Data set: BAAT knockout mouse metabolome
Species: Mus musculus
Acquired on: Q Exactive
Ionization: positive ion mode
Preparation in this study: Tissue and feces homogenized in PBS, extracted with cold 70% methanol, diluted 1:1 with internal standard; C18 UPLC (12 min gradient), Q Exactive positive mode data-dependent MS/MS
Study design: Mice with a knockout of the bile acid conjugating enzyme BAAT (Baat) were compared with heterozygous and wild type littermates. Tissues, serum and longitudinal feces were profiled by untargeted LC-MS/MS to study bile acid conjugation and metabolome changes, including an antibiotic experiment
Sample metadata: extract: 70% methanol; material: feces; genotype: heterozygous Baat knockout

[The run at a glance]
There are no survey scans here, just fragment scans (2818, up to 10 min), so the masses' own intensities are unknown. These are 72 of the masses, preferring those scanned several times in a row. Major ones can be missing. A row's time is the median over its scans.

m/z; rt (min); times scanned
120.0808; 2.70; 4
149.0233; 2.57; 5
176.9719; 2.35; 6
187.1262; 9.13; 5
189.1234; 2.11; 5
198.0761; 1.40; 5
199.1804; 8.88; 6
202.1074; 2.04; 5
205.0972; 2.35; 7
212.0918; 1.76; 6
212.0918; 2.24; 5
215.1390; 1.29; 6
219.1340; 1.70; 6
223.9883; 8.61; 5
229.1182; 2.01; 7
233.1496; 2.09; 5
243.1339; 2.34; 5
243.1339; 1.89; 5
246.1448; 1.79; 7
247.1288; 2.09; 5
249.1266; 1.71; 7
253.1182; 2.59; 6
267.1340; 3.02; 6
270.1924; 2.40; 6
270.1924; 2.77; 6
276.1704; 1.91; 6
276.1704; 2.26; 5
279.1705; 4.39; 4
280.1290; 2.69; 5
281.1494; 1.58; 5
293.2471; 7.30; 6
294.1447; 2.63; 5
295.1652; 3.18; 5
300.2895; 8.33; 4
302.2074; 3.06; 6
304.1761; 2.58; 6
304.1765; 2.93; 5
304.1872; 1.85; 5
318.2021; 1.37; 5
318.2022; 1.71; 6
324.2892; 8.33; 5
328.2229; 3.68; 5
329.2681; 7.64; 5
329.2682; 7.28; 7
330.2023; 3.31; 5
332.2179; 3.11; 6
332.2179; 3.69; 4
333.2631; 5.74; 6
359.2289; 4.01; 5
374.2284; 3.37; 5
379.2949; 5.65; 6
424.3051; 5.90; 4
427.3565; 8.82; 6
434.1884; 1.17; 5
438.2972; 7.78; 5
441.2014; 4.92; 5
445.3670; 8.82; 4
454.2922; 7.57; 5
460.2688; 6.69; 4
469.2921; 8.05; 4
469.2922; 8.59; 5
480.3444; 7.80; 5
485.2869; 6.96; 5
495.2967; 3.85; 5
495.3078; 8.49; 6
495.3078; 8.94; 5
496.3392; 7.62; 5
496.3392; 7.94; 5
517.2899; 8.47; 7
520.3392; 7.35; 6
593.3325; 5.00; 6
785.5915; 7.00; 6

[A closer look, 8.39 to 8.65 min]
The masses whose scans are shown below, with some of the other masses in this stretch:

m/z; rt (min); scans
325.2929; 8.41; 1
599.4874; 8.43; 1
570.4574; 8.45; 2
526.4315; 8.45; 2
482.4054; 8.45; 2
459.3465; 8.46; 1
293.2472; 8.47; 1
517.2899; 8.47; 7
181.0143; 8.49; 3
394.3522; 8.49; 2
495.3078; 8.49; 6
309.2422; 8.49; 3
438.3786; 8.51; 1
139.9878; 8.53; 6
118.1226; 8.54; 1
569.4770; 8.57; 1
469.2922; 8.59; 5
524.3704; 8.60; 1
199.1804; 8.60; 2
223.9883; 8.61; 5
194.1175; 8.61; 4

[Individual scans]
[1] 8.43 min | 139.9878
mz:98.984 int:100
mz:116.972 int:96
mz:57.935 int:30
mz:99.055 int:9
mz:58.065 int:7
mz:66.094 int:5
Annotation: Reads as inorganic or metal-containing ion. A better scan would help confirm this.

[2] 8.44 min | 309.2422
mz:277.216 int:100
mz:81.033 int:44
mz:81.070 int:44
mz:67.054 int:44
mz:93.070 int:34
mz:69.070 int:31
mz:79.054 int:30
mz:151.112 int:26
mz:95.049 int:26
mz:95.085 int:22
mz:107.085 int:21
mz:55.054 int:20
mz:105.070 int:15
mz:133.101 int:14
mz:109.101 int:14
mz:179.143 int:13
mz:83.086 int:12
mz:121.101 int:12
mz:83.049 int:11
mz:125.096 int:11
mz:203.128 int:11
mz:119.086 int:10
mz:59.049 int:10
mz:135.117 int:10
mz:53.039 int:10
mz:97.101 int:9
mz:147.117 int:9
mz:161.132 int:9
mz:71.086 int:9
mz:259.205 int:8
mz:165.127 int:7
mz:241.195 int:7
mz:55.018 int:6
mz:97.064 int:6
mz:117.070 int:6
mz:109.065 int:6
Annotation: Tentatively the lipid FA 18:3;O methyl ester (C19H32O3, [M+H]+).
Assigned peaks: m/z 277.216 C18H29O2+ loss of CH4O; m/z 259.205 C18H27O+; m/z 241.195 C18H25+; m/z 179.143 C12H19O+; m/z 165.127 C11H17O+; m/z 161.132 C12H17+; m/z 151.112 C10H15O+; m/z 147.117 C11H15+; m/z 135.117 C10H15+; m/z 133.101 C10H13+; m/z 125.096 C8H13O+; m/z 121.101 C9H13+; m/z 119.086 C9H11+; m/z 117.070 C9H9+; m/z 109.101 C8H13+; m/z 109.065 C7H9O+; m/z 107.085 C8H11+; m/z 105.070 C8H9+; m/z 97.101 C7H13+; m/z 97.064 C6H9O+; m/z 95.085 C7H11+; m/z 95.049 C6H7O+; m/z 93.070 C7H9+; m/z 83.086 C6H11+; m/z 83.049 C5H7O+; m/z 81.070 C6H9+; m/z 81.033 C5H5O+; m/z 79.054 C6H7+; m/z 71.086 C5H11+; m/z 69.070 C5H9+; m/z 67.054 C5H7+; m/z 59.049 C3H7O+; m/z 55.054 C4H7+; m/z 55.018 C3H3O+; m/z 53.039 C4H5+

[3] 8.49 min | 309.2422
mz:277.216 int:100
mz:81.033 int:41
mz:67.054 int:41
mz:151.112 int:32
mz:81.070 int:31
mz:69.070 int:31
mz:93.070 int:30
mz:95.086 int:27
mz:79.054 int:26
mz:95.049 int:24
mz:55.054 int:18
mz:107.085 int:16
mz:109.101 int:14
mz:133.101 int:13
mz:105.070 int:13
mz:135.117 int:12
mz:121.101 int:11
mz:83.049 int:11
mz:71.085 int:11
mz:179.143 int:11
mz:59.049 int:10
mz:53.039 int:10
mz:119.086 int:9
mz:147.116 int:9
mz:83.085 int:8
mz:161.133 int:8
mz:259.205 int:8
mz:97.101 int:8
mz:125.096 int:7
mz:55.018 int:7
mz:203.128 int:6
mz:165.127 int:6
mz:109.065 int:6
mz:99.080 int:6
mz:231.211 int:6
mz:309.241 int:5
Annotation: Tentatively the lipid FA 18:3;O methyl ester (C19H32O3, [M+H]+).
Assigned peaks: m/z 309.241 C19H33O3+ precursor; m/z 277.216 C18H29O2+ loss of CH4O; m/z 259.205 C18H27O+; m/z 231.211 C17H27+ loss of C2H6O3; m/z 179.143 C12H19O+; m/z 165.127 C11H17O+; m/z 161.133 C12H17+; m/z 151.112 C10H15O+; m/z 147.116 C11H15+; m/z 135.117 C10H15+; m/z 133.101 C10H13+; m/z 125.096 C8H13O+; m/z 121.101 C9H13+; m/z 119.086 C9H11+; m/z 109.101 C8H13+; m/z 109.065 C7H9O+; m/z 107.085 C8H11+; m/z 105.070 C8H9+; m/z 99.080 C6H11O+; m/z 97.101 C7H13+; m/z 95.086 C7H11+; m/z 95.049 C6H7O+; m/z 93.070 C7H9+; m/z 83.085 C6H11+; m/z 83.049 C5H7O+; m/z 81.070 C6H9+; m/z 81.033 C5H5O+; m/z 79.054 C6H7+; m/z 71.085 C5H11+; m/z 69.070 C5H9+; m/z 67.054 C5H7+; m/z 59.049 C3H7O+; m/z 55.054 C4H7+; m/z 55.018 C3H3O+; m/z 53.039 C4H5+

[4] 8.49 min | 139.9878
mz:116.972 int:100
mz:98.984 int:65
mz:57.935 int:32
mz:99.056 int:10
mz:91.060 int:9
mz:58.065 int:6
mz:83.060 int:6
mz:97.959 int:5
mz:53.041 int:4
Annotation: Reads as inorganic or metal-containing ion. A better scan would help confirm this.

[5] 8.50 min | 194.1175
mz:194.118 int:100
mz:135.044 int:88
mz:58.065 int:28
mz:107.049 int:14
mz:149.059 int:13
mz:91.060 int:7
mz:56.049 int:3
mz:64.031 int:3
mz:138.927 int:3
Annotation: [M]+ of C11H16NO2; best candidate, uncertain: (4-carboxyphenyl)methyl-trimethylazanium, C[N+](C)(C)Cc1ccc(C(=O)O)cc1.
Assigned peaks: m/z 194.118 C11H16NO2+ precursor; m/z 149.059 C9H9O2+ loss of C2H7N; m/z 135.044 C8H7O2+ loss of C3H9N; m/z 107.049 C7H7O+ loss of C4H9NO; m/z 58.065 C3H8N+
Candidates for C11H16NO2 [M]+, with the chance of each: 0.56 (4-carboxyphenyl)methyl-trimethylazanium, C[N+](C)(C)Cc1ccc(C(=O)O)cc1; 0.06 (3-carboxyphenyl)methyl-trimethylazanium, C[N+](C)(C)Cc1cccc(C(=O)O)c1; 0.38 none of these

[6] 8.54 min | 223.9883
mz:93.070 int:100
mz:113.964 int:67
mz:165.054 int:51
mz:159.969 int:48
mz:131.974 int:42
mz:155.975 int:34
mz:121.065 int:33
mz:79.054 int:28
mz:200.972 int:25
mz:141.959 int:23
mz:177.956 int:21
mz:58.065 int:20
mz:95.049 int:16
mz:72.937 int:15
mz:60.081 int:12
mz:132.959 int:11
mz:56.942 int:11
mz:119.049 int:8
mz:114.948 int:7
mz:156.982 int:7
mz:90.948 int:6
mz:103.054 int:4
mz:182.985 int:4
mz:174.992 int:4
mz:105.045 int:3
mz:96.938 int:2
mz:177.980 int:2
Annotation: Reads as inorganic or metal-containing ion.

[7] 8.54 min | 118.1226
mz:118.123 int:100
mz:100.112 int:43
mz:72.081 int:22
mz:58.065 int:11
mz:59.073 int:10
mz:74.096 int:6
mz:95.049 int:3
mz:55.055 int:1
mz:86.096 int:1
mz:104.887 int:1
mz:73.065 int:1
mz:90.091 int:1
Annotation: [M+H]+ of C6H15NO; best candidate, uncertain: N,N-Diethylethanolamine, CCN(CC)CCO. Likely class: Organonitrogen compounds.
Assigned peaks: m/z 118.123 C6H16NO+ precursor; m/z 100.112 C6H14N+ loss of H2O; m/z 74.096 C4H12N+ loss of C2H4O; m/z 72.081 C4H10N+ loss of C2H6O; m/z 58.065 C3H8N+ loss of C3H8O
Candidates for C6H15NO [M+H]+, with the chance of each: 0.60 N,N-Diethylethanolamine, CCN(CC)CCO; 0.40 none of these

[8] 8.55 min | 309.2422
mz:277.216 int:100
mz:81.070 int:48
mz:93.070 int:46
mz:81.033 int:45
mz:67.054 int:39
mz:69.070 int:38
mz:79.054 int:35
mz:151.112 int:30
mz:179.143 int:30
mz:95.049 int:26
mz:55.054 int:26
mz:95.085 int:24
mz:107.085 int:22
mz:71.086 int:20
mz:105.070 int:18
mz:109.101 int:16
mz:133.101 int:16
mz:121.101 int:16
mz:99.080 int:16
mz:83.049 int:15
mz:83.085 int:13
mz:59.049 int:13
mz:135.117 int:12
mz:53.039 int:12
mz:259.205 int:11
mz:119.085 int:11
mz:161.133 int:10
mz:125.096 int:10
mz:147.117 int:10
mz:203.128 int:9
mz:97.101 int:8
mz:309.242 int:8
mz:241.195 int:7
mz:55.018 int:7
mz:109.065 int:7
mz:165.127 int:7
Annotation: Tentatively the lipid FA 18:3;O methyl ester (C19H32O3, [M+H]+).
Assigned peaks: m/z 309.242 C19H33O3+ precursor; m/z 277.216 C18H29O2+ loss of CH4O; m/z 259.205 C18H27O+; m/z 241.195 C18H25+; m/z 179.143 C12H19O+; m/z 165.127 C11H17O+; m/z 161.133 C12H17+; m/z 151.112 C10H15O+; m/z 147.117 C11H15+; m/z 135.117 C10H15+; m/z 133.101 C10H13+; m/z 125.096 C8H13O+; m/z 121.101 C9H13+; m/z 119.085 C9H11+; m/z 109.101 C8H13+; m/z 109.065 C7H9O+; m/z 107.085 C8H11+; m/z 105.070 C8H9+; m/z 99.080 C6H11O+; m/z 97.101 C7H13+; m/z 95.085 C7H11+; m/z 95.049 C6H7O+; m/z 93.070 C7H9+; m/z 83.085 C6H11+; m/z 83.049 C5H7O+; m/z 81.070 C6H9+; m/z 81.033 C5H5O+; m/z 79.054 C6H7+; m/z 71.086 C5H11+; m/z 69.070 C5H9+; m/z 67.054 C5H7+; m/z 59.049 C3H7O+; m/z 55.054 C4H7+; m/z 55.018 C3H3O+; m/z 53.039 C4H5+

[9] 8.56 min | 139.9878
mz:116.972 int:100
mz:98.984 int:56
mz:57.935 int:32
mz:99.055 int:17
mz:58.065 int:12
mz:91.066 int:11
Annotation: Reads as inorganic or metal-containing ion. A better scan would help confirm this.

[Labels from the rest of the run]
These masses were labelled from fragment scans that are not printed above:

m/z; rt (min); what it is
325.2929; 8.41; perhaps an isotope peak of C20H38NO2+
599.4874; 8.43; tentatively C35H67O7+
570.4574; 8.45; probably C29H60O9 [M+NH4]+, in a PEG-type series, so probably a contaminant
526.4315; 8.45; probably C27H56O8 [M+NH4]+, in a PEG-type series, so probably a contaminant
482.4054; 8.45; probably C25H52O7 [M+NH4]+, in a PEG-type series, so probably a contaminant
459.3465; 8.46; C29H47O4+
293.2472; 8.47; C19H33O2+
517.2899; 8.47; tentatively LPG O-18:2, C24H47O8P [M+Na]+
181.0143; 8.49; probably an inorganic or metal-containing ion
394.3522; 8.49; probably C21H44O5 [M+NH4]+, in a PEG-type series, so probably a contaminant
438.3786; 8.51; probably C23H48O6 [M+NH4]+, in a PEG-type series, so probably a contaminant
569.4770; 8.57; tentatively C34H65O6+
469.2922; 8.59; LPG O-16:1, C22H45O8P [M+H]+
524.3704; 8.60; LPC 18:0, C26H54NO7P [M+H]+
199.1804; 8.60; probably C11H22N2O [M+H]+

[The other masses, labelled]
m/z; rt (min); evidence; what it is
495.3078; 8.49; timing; probably [M+H]+ of the molecule that gives 517.2899 (tentatively LPG O-18:2)
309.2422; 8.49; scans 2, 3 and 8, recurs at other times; tentatively FA 18:3;O methyl ester, C19H32O3 [M+H]+ (perhaps background, or a peak's tail)
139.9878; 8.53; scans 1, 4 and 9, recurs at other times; probably an inorganic or metal-containing ion (perhaps background, or a peak's tail)
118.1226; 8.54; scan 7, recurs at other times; tentatively N,N-Diethylethanolamine, C6H15NO [M+H]+, usually a lab contaminant (perhaps background, or a peak's tail)
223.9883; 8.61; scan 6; probably an inorganic or metal-containing ion
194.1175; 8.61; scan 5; tentatively (4-carboxyphenyl)methyl-trimethylazanium, C11H16NO2 [M]+, usually a lab contaminant

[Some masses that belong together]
- At 8.47 min, 2 masses probably come from one molecule, tentatively LPG O-18:2 (C24H47O8P): 517.2899 [M+Na]+ and 495.3078 [M+H]+.